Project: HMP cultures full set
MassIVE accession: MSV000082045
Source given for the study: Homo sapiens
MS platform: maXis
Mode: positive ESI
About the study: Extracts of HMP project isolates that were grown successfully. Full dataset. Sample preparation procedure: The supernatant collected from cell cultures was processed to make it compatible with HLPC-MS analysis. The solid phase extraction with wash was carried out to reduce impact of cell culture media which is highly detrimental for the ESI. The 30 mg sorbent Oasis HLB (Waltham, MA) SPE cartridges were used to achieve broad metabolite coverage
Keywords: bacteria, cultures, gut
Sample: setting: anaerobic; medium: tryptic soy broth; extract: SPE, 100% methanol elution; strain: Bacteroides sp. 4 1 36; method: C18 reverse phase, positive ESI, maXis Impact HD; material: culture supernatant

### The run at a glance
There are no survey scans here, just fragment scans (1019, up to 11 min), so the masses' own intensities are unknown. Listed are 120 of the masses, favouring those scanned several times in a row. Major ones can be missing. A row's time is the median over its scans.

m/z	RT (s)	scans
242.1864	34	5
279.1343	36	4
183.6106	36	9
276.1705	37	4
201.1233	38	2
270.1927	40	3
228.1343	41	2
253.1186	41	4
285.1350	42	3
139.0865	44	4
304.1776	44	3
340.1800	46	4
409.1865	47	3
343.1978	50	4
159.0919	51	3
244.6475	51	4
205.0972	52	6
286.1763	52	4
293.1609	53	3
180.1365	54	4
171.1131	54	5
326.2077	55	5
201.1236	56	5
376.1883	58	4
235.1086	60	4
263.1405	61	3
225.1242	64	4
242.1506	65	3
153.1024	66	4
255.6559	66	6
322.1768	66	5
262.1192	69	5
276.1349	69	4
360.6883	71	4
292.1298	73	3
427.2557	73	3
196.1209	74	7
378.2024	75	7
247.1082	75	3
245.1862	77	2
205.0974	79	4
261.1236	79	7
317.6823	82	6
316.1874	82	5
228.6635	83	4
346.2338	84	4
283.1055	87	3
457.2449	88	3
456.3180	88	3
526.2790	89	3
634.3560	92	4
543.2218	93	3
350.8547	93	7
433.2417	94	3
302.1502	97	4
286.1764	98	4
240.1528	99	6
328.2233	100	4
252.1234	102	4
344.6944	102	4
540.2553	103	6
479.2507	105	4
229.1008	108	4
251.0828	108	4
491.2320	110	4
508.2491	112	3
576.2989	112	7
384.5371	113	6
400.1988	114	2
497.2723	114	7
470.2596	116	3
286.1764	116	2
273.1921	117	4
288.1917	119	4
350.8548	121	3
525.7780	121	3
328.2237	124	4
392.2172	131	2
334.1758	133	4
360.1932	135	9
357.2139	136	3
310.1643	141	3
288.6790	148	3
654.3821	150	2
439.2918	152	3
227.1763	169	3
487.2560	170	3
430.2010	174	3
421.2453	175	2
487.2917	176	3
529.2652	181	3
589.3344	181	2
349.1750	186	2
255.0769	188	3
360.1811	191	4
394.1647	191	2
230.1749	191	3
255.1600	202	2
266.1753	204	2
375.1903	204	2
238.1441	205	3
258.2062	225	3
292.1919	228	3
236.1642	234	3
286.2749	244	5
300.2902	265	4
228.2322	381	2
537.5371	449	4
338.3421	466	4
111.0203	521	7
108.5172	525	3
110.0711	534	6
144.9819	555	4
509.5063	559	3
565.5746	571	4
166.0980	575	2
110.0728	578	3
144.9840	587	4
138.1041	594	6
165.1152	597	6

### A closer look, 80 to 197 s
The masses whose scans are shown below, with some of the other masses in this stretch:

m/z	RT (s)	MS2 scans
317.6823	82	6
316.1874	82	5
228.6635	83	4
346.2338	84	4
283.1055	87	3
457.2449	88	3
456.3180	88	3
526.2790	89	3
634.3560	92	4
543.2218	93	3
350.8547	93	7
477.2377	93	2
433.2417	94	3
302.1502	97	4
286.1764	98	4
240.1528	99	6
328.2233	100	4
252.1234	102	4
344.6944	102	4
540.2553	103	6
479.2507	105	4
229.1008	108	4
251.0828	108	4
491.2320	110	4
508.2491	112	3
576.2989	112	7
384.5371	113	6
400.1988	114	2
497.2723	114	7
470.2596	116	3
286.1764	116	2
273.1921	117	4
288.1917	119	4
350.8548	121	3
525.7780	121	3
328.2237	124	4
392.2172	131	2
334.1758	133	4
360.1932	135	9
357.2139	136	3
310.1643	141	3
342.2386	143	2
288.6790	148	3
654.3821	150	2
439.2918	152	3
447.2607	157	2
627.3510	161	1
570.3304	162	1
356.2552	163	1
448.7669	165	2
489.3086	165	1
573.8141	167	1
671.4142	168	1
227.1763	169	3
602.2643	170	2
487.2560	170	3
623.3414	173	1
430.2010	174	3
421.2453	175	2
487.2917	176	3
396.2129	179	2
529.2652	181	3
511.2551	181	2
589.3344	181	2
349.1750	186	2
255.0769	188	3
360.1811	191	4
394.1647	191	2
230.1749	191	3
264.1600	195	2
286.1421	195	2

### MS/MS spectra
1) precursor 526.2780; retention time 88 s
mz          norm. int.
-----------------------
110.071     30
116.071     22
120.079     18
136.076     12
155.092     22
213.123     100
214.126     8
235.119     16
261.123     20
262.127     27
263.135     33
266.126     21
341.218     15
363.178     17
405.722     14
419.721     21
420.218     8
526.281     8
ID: Small ions: 116.071 C5H10NO2+.

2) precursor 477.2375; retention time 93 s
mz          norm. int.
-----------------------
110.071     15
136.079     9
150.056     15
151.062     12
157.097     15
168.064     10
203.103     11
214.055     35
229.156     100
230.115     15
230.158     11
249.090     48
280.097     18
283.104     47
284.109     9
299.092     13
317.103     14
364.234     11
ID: Ion C20H37N4O7S+, likely [M+H]+ of C20H36N4O7S; structure open. Confidence 0.73.
Peaks: 110.071: C5H8N3+; 136.079: C5H14NOS+; 150.056: C8H8NO2+; 157.097: C7H13N2O2+; 168.064: C8H10NO3+; 203.103: C8H15N2O4+; 229.156: C11H21N2O3+; 280.097: C9H18N3O5S+; 364.234: C17H34NO7+

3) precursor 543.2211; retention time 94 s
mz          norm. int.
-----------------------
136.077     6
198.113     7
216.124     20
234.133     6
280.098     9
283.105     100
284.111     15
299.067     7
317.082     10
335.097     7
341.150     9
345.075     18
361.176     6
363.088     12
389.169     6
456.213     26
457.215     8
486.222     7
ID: Ion formula C28H32N4NaO6+; adduct and structure open. This scan alone may not settle the call. Confidence 0.96.
Peaks: 198.113: C10H16NO3+; 216.124: C10H18NO4+; 234.133: C10H20NO5+; 280.098: C17H14NO3+; 317.082: C20H13O4+; 345.075: C21H13O5+; 363.088: C21H15O6+

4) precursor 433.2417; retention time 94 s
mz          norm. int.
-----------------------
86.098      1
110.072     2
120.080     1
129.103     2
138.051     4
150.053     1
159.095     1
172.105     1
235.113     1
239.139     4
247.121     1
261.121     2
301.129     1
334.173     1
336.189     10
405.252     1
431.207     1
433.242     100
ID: Best ion formula, uncertain: C20H34N4NaO5+. This ion alone may not settle the call. Confidence 0.67.
Peaks: 110.072: C5H8N3+; 129.103: C6H13N2O+; 172.105: C5H15N3NaO2+; 235.113: C17H15O+; 247.121: C17H15N2+; 433.242: C20H34N4NaO5+ (precursor)

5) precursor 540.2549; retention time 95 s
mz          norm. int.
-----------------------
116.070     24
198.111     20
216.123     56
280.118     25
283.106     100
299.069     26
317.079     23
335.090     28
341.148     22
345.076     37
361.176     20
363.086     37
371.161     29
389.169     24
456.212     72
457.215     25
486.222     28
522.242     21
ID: Ion C25H38N3O10+, likely [M+H]+ of C25H37N3O10; structure open. Confidence 0.90. Likely class: Carboxylic acids and derivatives. This scan alone may not settle the call.
Ranked candidates for C25H37N3O10 [M+H]+: CC(C)C(NCC(=O)C(O)C(O)C(O)CO)C(=O)NC(Cc1ccc(O)cc1)C(=O)N1CCCC1C(=O)O (in silico): 0.12; CC(C)C(NC(=O)C(Cc1ccc(O)cc1)NCC(=O)C(O)C(O)C(O)CO)C(=O)N1CCCC1C(=O)O (in silico): 0.03; none of these: 0.85
Peaks: 116.070: C5H10NO2+; 198.111: C10H16NO3+; 216.123: C10H18NO4+; 280.118: C14H18NO5+; 283.106: C16H15N2O3+; 299.069: C8H15N2O10+; 341.148: C16H23NO7+•; 389.169: C20H25N2O6+; 456.212: C24H30N3O6+; 486.222: C25H32N3O7+ (loss of 3 H2O); 522.242: C25H36N3O9+ (loss of H2O)

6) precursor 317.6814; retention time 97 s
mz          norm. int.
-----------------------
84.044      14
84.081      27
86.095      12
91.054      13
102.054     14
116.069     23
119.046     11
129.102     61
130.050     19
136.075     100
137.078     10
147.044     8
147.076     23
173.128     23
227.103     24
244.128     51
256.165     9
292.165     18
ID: Small ions: 116.069 C5H10NO2+, 102.054 C4H8NO2+, 91.054 C7H7+, 86.095 C5H12N+, 84.081 C5H10N+, 84.044 C4H6NO+. Possible markers: 84.081 (lysine or pipecolate immonium).

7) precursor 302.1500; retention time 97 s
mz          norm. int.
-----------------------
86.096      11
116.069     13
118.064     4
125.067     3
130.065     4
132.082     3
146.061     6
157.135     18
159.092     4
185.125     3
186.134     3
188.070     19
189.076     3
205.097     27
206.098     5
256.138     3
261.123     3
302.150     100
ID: [M+H]+ of C16H19N3O3; a weak lead is prolyltryptophan, O=C(O)C(Cc1c[nH]c2ccccc12)NC(=O)C1CCCN1 or something close to it. Confidence 0.50. Likely class: Carboxylic acids and derivatives.
Ranked candidates for C16H19N3O3 [M+H]+: prolyltryptophan, O=C(O)C(Cc1c[nH]c2ccccc12)NC(=O)C1CCCN1: 0.42; none of these: 0.58
Peaks: 86.096: C5H12N+; 116.069: C5H10NO2+; 118.064: C8H8N+; 130.065: C9H8N+; 132.082: C9H10N+; 146.061: C9H8NO+; 159.092: C10H11N2+; 188.070: C11H10NO2+; 205.097: C11H13N2O2+ (loss of C5H7NO); 261.123: C14H17N2O3+ (loss of C2H3N); 302.150: C16H20N3O3+ (precursor)

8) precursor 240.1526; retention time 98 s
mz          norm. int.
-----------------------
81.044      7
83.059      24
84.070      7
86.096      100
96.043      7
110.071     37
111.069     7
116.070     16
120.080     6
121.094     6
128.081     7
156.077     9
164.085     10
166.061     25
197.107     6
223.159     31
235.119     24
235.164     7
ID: Small ions: 86.096 C5H12N+, 81.044 C4H5N2+. Possible markers: 86.096 (leucine or isoleucine immonium).

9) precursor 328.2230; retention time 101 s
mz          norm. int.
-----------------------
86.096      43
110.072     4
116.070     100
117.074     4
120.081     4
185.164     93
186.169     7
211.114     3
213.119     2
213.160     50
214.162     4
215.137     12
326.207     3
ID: Ion C16H30N3O4+, likely [M+H]+ of C16H29N3O4; structure open. Confidence 0.96. Likely class: Carboxylic acids and derivatives.
Ranked candidates for C16H29N3O4 [M+H]+: Ile-Val-Pro, CCC(C)C(N)C(=O)NC(C(=O)N1CCCC1C(=O)O)C(C)C: 0.10; Val-Ile-Pro, CCC(C)C(NC(=O)C(N)C(C)C)C(=O)N1CCCC1C(=O)O: 0.08; Leu-Val-Pro, CC(C)CC(N)C(=O)NC(C(=O)N1CCCC1C(=O)O)C(C)C: 0.06; Val-Leu-Pro, CC(C)CC(NC(=O)C(N)C(C)C)C(=O)N1CCCC1C(=O)O: 0.04; none of these: 0.72
Peaks: 86.096: C5H12N+; 116.070: C5H10NO2+; 185.164: C10H21N2O+; 213.160: C11H21N2O2+; 215.137: C10H19N2O3+

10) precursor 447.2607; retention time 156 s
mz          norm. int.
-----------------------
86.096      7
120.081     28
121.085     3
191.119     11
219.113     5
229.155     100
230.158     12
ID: Ion C23H35N4O5+, likely [M+H]+ of C23H34N4O5; structure open. Confidence 0.86.
Peaks: 86.096: C5H12N+; 191.119: C11H15N2O+; 219.113: C12H15N2O2+; 229.155: C11H21N2O3+

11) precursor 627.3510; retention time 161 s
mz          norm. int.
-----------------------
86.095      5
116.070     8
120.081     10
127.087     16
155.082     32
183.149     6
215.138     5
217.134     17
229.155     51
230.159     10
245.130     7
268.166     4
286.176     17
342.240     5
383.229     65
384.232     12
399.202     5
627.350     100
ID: [M+H]+ of C32H46N6O7; a weak lead is Isoleucine, L-prolyl-phenylalanyl-prolylglycyl-prolyl-, CCC(C)C(NC(=O)C1CCCN1C(=O)CNC(=O)C1CCCN1C(=O)C(Cc1ccccc1)NC(=O)C1CCCN1)C(=O)O or something close to it. Confidence 0.70. Likely class: Polypeptides.
Peaks: 86.095: C5H12N+; 116.070: C5H10NO2+; 127.087: C6H11N2O+; 155.082: C7H11N2O2+; 183.149: C10H19N2O+; 215.138: C10H19N2O3+; 217.134: C13H17N2O+; 229.155: C11H21N2O3+; 245.130: C14H17N2O2+; 268.166: C13H22N3O3+; 286.176: C13H24N3O4+; 399.202: C21H27N4O4+; 627.350: C32H47N6O7+ (precursor)

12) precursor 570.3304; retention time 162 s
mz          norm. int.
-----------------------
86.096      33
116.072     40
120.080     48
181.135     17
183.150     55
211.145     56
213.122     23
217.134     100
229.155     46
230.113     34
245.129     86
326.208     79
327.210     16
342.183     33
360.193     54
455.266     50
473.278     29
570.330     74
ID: Small ions: 86.096 C5H12N+. Possible markers: 86.096 (leucine or isoleucine immonium).

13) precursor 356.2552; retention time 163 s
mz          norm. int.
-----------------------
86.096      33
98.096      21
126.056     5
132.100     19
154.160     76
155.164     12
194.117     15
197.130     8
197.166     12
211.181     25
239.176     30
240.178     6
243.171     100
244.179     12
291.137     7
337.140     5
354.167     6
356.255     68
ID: Ion C18H34N3O4+, likely [M+H]+ of C18H33N3O4; structure open. Confidence 0.73. Likely class: Carboxylic acids and derivatives. This scan alone may not settle the call.
Peaks: 86.096: C5H12N+; 98.096: C6H12N+; 126.056: C6H8NO2+; 154.160: C10H20N+; 194.117: C11H16NO2+; 211.181: C12H23N2O+; 239.176: C13H23N2O2+; 243.171: C12H23N2O3+; 244.179: C15H22N3+; 356.255: C18H34N3O4+ (precursor)

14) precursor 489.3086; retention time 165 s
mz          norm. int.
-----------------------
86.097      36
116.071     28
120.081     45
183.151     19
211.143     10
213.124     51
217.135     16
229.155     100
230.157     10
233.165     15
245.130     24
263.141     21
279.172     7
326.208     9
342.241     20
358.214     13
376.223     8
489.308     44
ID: Ion C26H41N4O5+, likely [M+H]+ of C26H40N4O5; structure open. Confidence 0.82.
Ranked candidates for C26H40N4O5 [M+H]+: CCC(C)C(N)C(=O)NC(Cc1ccccc1)C(=O)N1CCCC1C(=O)NC(C(=O)O)C(C)CC (in silico): 0.07; CCC(C)C(NC(=O)C1CCCN1C(=O)C(Cc1ccccc1)NC(=O)C(N)CC(C)C)C(=O)O (in silico): 0.03; none of these: 0.90
Peaks: 86.097: C5H12N+; 116.071: C5H10NO2+; 211.143: C11H19N2O2+; 213.124: C10H17N2O3+; 217.135: C13H17N2O+; 229.155: C11H21N2O3+; 233.165: C14H21N2O+; 245.130: C19H17+; 342.241: C22H32NO2+; 376.223: C20H30N3O4+; 489.308: C26H41N4O5+ (precursor)

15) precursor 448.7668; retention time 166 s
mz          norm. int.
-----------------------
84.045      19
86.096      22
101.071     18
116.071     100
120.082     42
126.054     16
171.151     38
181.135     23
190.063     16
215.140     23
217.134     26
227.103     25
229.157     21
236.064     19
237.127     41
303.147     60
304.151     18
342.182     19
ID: Small ions: 116.071 C5H10NO2+, 101.071 C4H9N2O+, 86.096 C5H12N+, 84.045 C4H6NO+. Possible markers: 86.096 (leucine or isoleucine immonium), 84.045 (glutamate or glutamine fragment).

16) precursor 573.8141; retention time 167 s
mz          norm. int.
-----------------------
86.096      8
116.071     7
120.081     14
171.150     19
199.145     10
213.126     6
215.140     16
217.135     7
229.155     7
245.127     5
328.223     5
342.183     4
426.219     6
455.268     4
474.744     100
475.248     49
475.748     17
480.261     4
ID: Small ions: 116.071 C5H10NO2+, 86.096 C5H12N+.

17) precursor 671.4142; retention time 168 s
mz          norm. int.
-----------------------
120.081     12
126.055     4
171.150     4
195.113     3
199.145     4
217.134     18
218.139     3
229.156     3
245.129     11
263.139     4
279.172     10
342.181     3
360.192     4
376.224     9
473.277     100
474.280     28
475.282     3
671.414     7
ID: [M+H]+ of C35H54N6O7; a weak lead is CC(C)CC(NC(=O)C(Cc1ccccc1)NC(=O)C1CCCN1C(=O)C1CCCN1C(=O)C(NC(=O)C(N)C(C)C)C(C)C)C(=O)O or something close to it. Confidence 0.58. Likely class: Polypeptides.
Peaks: 126.055: C6H8NO2+; 171.150: C9H19N2O+; 217.134: C13H17N2O+; 245.129: C14H17N2O2+; 473.277: C25H37N4O5+; 671.414: C35H55N6O7+ (precursor)

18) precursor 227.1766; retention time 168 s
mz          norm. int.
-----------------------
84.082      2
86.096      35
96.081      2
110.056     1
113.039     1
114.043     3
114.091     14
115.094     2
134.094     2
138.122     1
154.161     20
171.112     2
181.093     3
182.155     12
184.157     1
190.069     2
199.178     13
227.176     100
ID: Ion formula C12H23N2O2+; adduct and structure open. Confidence 0.94. Likely class: Carboxylic acids and derivatives. This scan alone may not settle the call.
Ranked candidates for C12H22N2O2 [M+H]+: Cyclo(L-leucyl-leucyl), CC(C)CC1NC(=O)C(CC(C)C)NC1=O: 0.36; Cyclo-(Leu-Ile), CCC(C)C1N=C(O)C(CC(C)C)N=C1O: 0.08; cyclo(L-isoleucyl-isoleucyl), CCC(C)C1NC(=O)C(C(C)CC)NC1=O: 0.05; none of these: 0.51
Peaks: 84.082: C5H10N+; 86.096: C5H12N+; 96.081: C6H10N+; 114.091: C6H12NO+; 171.112: C8H15N2O2+ (loss of C4H8); 227.176: C12H23N2O2+ (precursor)

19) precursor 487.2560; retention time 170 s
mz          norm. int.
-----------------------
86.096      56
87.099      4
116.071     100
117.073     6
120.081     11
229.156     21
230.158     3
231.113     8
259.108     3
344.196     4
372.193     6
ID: Ion C25H35N4O6+, likely [M+H]+ of C25H34N4O6; structure open. Confidence 0.91. Likely class: Polypeptides.
Ranked candidates for C25H34N4O6 [M+H]+: CC(C)CC(NC(=O)C(Cc1ccccc1)NC(=O)C1CCC(=O)N1)C(=O)N1CCCC1C(=O)O (in silico): 0.09; CCC(C)C(NC(=O)C(Cc1ccccc1)NC(=O)C1CCC(=O)N1)C(=O)N1CCCC1C(=O)O (in silico): 0.05; none of these: 0.86
Peaks: 86.096: C5H12N+; 116.071: C5H10NO2+; 229.156: C11H21N2O3+; 231.113: C13H15N2O2+; 372.193: C20H26N3O4+

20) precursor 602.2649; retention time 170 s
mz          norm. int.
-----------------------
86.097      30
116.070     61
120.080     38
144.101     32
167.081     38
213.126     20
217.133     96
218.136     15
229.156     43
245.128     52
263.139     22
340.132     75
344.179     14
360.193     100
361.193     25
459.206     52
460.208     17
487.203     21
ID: Ion C29H40N5O7S+, likely [M+H]+ of C29H39N5O7S; structure open. Confidence 0.96. Likely class: Polypeptides.
Ranked candidates for C29H39N5O7S [M+H]+: CSCCC(NC(=O)C1CCC(=O)N1)C(=O)N1CCCC1C(=O)NC(Cc1ccccc1)C(=O)N1CCCC1C(=O)O (in silico): 0.21; none of these: 0.79
Peaks: 86.097: C5H12N+; 116.070: C5H10NO2+; 167.081: C8H11N2O2+; 217.133: C13H17N2O+; 229.156: C14H19N3+•; 245.128: C14H17N2O2+; 263.139: C14H19N2O3+; 340.132: C15H22N3O4S+

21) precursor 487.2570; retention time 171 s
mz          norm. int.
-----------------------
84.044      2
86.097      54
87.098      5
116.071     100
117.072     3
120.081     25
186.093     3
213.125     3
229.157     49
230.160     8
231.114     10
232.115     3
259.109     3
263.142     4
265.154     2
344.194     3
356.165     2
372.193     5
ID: Ion C25H35N4O6+, likely [M+H]+ of C25H34N4O6; structure open. Confidence 0.91. Likely class: Polypeptides.
Ranked candidates for C25H34N4O6 [M+H]+: CC(C)CC(NC(=O)C(Cc1ccccc1)NC(=O)C1CCC(=O)N1)C(=O)N1CCCC1C(=O)O (in silico): 0.09; CCC(C)C(NC(=O)C(Cc1ccccc1)NC(=O)C1CCC(=O)N1)C(=O)N1CCCC1C(=O)O (in silico): 0.05; none of these: 0.86
Peaks: 86.097: C5H12N+; 116.071: C5H10NO2+; 231.114: C13H15N2O2+

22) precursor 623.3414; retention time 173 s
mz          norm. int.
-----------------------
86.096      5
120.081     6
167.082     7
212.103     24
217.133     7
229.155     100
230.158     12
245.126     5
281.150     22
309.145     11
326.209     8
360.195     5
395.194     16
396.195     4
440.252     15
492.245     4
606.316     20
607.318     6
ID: Ion C29H47N6O9+, likely [M+H]+ of C29H46N6O9; structure open. Confidence 0.79.
Peaks: 86.096: C5H12N+; 167.082: C8H11N2O2+; 212.103: C9H14N3O3+; 217.133: C13H17N2O+; 229.155: C11H21N2O3+; 360.195: C12H30N3O9+; 395.194: C18H27N4O6+; 606.316: C29H44N5O9+ (loss of NH3)

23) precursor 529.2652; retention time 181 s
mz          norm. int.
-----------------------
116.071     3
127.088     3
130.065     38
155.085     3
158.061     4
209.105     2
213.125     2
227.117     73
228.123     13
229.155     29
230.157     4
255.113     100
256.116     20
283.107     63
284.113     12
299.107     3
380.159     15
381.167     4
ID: Ion formula C27H37N4O7+; adduct and structure open. This ion alone may not settle the call. Confidence 0.90.
Peaks: 130.065: C9H8N+; 227.117: C14H15N2O+; 229.155: C11H21N2O3+; 255.113: C15H15N2O2+; 283.107: C16H15N2O3+; 380.159: C21H22N3O4+

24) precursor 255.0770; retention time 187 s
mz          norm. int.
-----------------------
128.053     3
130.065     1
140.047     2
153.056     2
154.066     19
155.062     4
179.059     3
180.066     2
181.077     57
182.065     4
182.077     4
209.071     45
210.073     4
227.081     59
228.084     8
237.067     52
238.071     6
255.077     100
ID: Ion C14H11N2O3+, likely [M+H]+ of C14H10N2O3; structure open. Confidence 0.97.
Ranked candidates for C14H10N2O3 [M+H]+: 9H-Pyrido(3,4-b)indole-3-carboxylic acid, 1-acetyl-, CC(=O)c1nc(C(=O)O)cc2c1[nH]c1ccccc12: 0.15; O=C(O)c1cc2c([nH]c3ccccc32)c(C=CO)n1 (in silico): 0.10; none of these: 0.75
Peaks: 154.066: C11H8N+; 179.059: C12H7N2+ (loss of C2H4O3); 181.077: C12H9N2+ (loss of C2H2O3); 209.071: C13H9N2O+ (loss of CH2O2); 227.081: C13H11N2O2+ (loss of CO); 237.067: C14H9N2O2+ (loss of H2O); 255.077: C14H11N2O3+ (precursor)

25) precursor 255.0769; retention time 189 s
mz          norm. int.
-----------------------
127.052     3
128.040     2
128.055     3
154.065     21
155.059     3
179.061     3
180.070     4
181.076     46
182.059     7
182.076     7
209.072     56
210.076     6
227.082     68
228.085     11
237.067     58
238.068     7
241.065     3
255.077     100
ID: Ion C14H11N2O3+, likely [M+H]+ of C14H10N2O3; structure open. Confidence 0.95.
Ranked candidates for C14H10N2O3 [M+H]+: 9H-Pyrido(3,4-b)indole-3-carboxylic acid, 1-acetyl-, CC(=O)c1nc(C(=O)O)cc2c1[nH]c1ccccc12: 0.15; O=C(O)c1cc2c([nH]c3ccccc32)c(C=CO)n1 (in silico): 0.10; none of these: 0.75
Peaks: 154.065: C11H8N+; 181.076: C12H9N2+ (loss of C2H2O3); 182.059: C12H8NO+ (loss of C2H3NO2); 209.072: C13H9N2O+ (loss of CH2O2); 227.082: C13H11N2O2+ (loss of CO); 237.067: C14H9N2O2+ (loss of H2O); 255.077: C14H11N2O3+ (precursor)

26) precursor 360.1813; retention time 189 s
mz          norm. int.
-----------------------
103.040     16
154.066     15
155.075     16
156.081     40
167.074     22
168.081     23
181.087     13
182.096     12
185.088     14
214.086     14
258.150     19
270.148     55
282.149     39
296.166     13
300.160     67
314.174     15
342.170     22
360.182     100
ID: Ion C20H26NO5+, likely [M+H]+ of C20H25NO5; structure open. Confidence 0.95.
Peaks: 103.040: C4H7O3+; 156.081: C11H10N+; 168.081: C12H10N+; 181.087: C13H11N+•; 182.096: C13H12N+; 214.086: C13H12NO2+; 258.150: C16H20NO2+; 270.148: C17H20NO2+ (loss of C3H6O3); 282.149: C18H20NO2+ (loss of C2H6O3); 296.166: C19H22NO2+ (loss of CH2O2 + H2O); 300.160: C18H22NO3+ (loss of C2H4O2); 314.174: C19H24NO3+ (loss of CH2O2); 342.170: C20H24NO4+ (loss of H2O)

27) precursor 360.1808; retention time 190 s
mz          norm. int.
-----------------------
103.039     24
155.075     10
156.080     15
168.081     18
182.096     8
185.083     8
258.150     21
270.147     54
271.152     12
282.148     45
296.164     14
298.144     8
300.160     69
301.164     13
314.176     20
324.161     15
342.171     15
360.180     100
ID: Ion C20H26NO5+, likely [M+H]+ of C20H25NO5; structure open. Confidence 0.96.
Peaks: 103.039: C4H7O3+; 156.080: C11H10N+; 168.081: C12H10N+; 182.096: C13H12N+; 185.083: C12H11NO+•; 258.150: C16H20NO2+; 270.147: C17H20NO2+ (loss of C3H6O3); 282.148: C18H20NO2+ (loss of C2H6O3); 296.164: C19H22NO2+ (loss of CH2O2 + H2O); 298.144: C18H20NO3+ (loss of C2H6O2); 300.160: C18H22NO3+ (loss of C2H4O2); 314.176: C19H24NO3+ (loss of CH2O2); 324.161: C20H22NO3+ (loss of 2 H2O); 342.171: C20H24NO4+ (loss of H2O); 360.180: C20H26NO5+ (precursor)

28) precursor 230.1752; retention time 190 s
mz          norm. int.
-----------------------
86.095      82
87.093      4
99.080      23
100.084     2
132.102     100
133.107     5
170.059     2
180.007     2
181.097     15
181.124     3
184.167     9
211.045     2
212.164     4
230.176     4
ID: Ion C12H24NO3+, likely [M+H]+ of C12H23NO3; structure open. Confidence 0.99. Likely class: Carboxylic acids and derivatives.
Peaks: 86.095: C5H12N+; 99.080: C6H11O+; 132.102: C6H14NO2+ (loss of C6H10O); 230.176: C12H24NO3+ (precursor)

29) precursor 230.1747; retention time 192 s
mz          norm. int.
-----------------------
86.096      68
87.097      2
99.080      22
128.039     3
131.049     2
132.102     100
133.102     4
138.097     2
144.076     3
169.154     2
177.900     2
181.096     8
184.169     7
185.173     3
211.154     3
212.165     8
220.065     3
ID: Ion C12H24NO3+, likely [M+H]+ of C12H23NO3; structure open. Confidence 0.98. Likely class: Carboxylic acids and derivatives.
Peaks: 86.096: C5H12N+; 99.080: C6H11O+; 132.102: C6H14NO2+ (loss of C6H10O); 184.169: C11H22NO+ (loss of CH2O2); 212.165: C12H22NO2+ (loss of H2O)

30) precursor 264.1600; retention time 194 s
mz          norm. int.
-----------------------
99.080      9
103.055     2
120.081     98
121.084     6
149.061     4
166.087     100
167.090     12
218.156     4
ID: Phe-C6:0, C15H21NO3, [M+H]+, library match (level 2). SMILES CCCCCC(=O)NC(Cc1ccccc1)C(=O)O.
Peaks: 99.080: C6H11O+ from *C(=O)CCCCC; 166.087: C9H12NO2+ from *NC(Cc1ccccc1)C(=O)O

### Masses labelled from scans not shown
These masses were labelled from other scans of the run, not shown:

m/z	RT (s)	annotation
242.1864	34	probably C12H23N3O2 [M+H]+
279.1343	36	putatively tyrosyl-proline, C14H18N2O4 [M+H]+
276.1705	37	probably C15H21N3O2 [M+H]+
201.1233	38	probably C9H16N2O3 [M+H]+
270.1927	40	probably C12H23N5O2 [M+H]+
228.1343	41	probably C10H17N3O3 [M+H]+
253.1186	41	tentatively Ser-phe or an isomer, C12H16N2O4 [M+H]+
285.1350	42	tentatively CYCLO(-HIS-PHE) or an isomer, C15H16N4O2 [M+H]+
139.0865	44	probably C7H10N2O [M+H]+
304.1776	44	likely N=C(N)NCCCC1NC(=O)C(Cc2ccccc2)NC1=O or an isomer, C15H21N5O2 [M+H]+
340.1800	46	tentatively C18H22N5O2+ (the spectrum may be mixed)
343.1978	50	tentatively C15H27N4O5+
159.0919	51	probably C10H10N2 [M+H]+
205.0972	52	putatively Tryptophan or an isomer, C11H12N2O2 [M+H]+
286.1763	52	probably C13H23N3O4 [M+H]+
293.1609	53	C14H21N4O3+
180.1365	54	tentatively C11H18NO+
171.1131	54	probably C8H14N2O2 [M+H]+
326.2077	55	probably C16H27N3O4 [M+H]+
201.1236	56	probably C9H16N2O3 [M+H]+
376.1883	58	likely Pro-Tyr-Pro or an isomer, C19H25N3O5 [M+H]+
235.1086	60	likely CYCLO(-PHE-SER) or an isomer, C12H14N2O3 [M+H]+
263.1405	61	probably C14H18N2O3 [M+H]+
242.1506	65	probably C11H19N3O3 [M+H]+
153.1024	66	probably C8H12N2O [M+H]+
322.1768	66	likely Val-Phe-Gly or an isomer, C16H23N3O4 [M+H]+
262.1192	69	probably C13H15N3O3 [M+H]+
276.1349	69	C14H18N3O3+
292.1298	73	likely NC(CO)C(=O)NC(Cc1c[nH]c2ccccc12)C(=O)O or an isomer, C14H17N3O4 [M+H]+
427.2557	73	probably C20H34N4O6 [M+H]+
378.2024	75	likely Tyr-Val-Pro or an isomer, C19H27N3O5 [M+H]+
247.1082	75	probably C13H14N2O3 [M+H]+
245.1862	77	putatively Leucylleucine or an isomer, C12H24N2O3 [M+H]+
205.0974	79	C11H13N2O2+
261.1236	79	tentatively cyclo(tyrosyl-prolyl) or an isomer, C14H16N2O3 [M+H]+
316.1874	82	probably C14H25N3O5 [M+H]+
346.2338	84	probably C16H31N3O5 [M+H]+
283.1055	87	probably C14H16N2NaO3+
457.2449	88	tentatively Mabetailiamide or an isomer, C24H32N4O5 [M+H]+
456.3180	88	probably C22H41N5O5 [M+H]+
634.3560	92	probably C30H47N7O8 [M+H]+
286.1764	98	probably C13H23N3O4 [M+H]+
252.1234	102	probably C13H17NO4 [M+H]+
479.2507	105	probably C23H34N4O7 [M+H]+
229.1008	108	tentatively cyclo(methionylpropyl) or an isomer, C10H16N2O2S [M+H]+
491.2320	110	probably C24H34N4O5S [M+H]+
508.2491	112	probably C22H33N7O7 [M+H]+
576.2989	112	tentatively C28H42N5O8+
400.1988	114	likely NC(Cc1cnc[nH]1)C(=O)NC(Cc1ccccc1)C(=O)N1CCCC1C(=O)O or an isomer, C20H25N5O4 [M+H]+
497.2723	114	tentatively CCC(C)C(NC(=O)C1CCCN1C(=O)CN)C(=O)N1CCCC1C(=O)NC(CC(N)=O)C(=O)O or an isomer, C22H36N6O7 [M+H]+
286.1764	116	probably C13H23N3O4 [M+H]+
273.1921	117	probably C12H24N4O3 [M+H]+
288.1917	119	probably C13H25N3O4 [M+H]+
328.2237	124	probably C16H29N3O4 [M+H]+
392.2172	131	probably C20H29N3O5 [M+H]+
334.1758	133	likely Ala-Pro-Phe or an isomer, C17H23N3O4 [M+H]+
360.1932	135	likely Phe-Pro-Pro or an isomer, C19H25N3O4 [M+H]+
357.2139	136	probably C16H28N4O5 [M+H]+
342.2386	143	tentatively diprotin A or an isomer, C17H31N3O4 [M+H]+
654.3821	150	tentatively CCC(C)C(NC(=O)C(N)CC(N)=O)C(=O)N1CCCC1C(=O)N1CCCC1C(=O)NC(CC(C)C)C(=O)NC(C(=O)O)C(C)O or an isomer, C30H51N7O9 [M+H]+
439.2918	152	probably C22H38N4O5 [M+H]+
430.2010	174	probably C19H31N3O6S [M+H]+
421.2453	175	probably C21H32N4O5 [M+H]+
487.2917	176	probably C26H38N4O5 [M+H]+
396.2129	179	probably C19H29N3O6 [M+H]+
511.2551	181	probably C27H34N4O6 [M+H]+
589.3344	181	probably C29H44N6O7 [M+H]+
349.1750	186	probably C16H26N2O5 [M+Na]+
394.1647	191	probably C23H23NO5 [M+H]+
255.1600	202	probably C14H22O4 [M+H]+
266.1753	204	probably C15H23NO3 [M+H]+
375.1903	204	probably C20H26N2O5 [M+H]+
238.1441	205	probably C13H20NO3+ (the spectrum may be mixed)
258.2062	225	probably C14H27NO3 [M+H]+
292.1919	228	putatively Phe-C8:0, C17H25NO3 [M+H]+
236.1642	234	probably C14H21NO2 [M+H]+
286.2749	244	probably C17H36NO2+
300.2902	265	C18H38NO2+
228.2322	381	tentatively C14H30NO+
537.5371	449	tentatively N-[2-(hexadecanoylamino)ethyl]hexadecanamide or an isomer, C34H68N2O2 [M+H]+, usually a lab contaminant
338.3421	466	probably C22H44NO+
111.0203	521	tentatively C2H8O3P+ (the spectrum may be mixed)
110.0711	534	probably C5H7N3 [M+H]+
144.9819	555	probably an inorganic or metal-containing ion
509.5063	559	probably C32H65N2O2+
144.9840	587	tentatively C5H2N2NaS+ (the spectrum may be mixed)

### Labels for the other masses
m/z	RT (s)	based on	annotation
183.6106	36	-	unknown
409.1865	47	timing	probably [2M+H]+ of the molecule that gives 205.0972 (putatively Tryptophan or an isomer)
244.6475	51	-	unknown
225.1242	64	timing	probably [M+H-NH3]+ of the molecule that gives 242.1506 (C11H19N3O3)
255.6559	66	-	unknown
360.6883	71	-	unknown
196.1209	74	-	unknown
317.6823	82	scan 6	unknown
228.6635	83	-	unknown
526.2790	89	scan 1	unknown
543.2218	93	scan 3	probably C28H32N4NaO6+
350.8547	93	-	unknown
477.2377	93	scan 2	probably C20H36N4O7S [M+H]+
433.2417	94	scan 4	tentatively C20H34N4NaO5+
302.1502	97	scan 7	tentatively prolyltryptophan or an isomer, C16H19N3O3 [M+H]+
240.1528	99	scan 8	unknown
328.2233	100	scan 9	probably C16H29N3O4 [M+H]+
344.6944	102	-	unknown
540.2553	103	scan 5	probably C25H37N3O10 [M+H]+
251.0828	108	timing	probably [M+Na]+ of the molecule that gives 229.1008 (tentatively cyclo(methionylpropyl) or an isomer)
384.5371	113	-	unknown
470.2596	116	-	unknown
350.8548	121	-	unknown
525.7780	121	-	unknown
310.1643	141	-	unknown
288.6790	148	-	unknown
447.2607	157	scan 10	probably C23H34N4O5 [M+H]+
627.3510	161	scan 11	tentatively Isoleucine, L-prolyl-phenylalanyl-prolylglycyl-prolyl- or an isomer, C32H46N6O7 [M+H]+
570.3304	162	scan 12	unknown
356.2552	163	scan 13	probably C18H33N3O4 [M+H]+
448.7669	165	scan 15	unknown
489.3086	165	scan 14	probably C26H40N4O5 [M+H]+
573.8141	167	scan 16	unknown
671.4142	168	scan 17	tentatively CC(C)CC(NC(=O)C(Cc1ccccc1)NC(=O)C1CCCN1C(=O)C1CCCN1C(=O)C(NC(=O)C(N)C(C)C)C(C)C)C(=O)O or an isomer, C35H54N6O7 [M+H]+
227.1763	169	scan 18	probably C12H23N2O2+
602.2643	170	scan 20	probably C29H39N5O7S [M+H]+
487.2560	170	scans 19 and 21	probably C25H34N4O6 [M+H]+
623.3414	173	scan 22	probably C29H46N6O9 [M+H]+
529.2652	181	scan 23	probably C27H37N4O7+
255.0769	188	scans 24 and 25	probably C14H10N2O3 [M+H]+
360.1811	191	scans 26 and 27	probably C20H25NO5 [M+H]+
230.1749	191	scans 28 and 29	probably C12H23NO3 [M+H]+
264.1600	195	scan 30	putatively Phe-C6:0, C15H21NO3 [M+H]+
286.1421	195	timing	probably [M+Na]+ of the molecule that gives 264.1600 (putatively Phe-C6:0)
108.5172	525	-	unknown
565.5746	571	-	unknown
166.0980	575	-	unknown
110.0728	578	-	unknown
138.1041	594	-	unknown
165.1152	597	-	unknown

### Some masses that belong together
- At 52 s, 2 masses probably come from one molecule, putatively Tryptophan or an isomer (C11H12N2O2): 205.0972 [M+H]+ and 409.1865 [2M+H]+.
- At 65 s, 2 masses probably come from one molecule, C11H19N3O3: 242.1506 [M+H]+ and 225.1242 [M+H-NH3]+.
- At 108 s, 2 masses probably come from one molecule, tentatively cyclo(methionylpropyl) or an isomer (C10H16N2O2S): 229.1008 [M+H]+ and 251.0828 [M+Na]+.
- At 195 s, 2 masses probably come from one molecule, putatively Phe-C6:0 (C15H21NO3): 264.1600 [M+H]+ and 286.1421 [M+Na]+.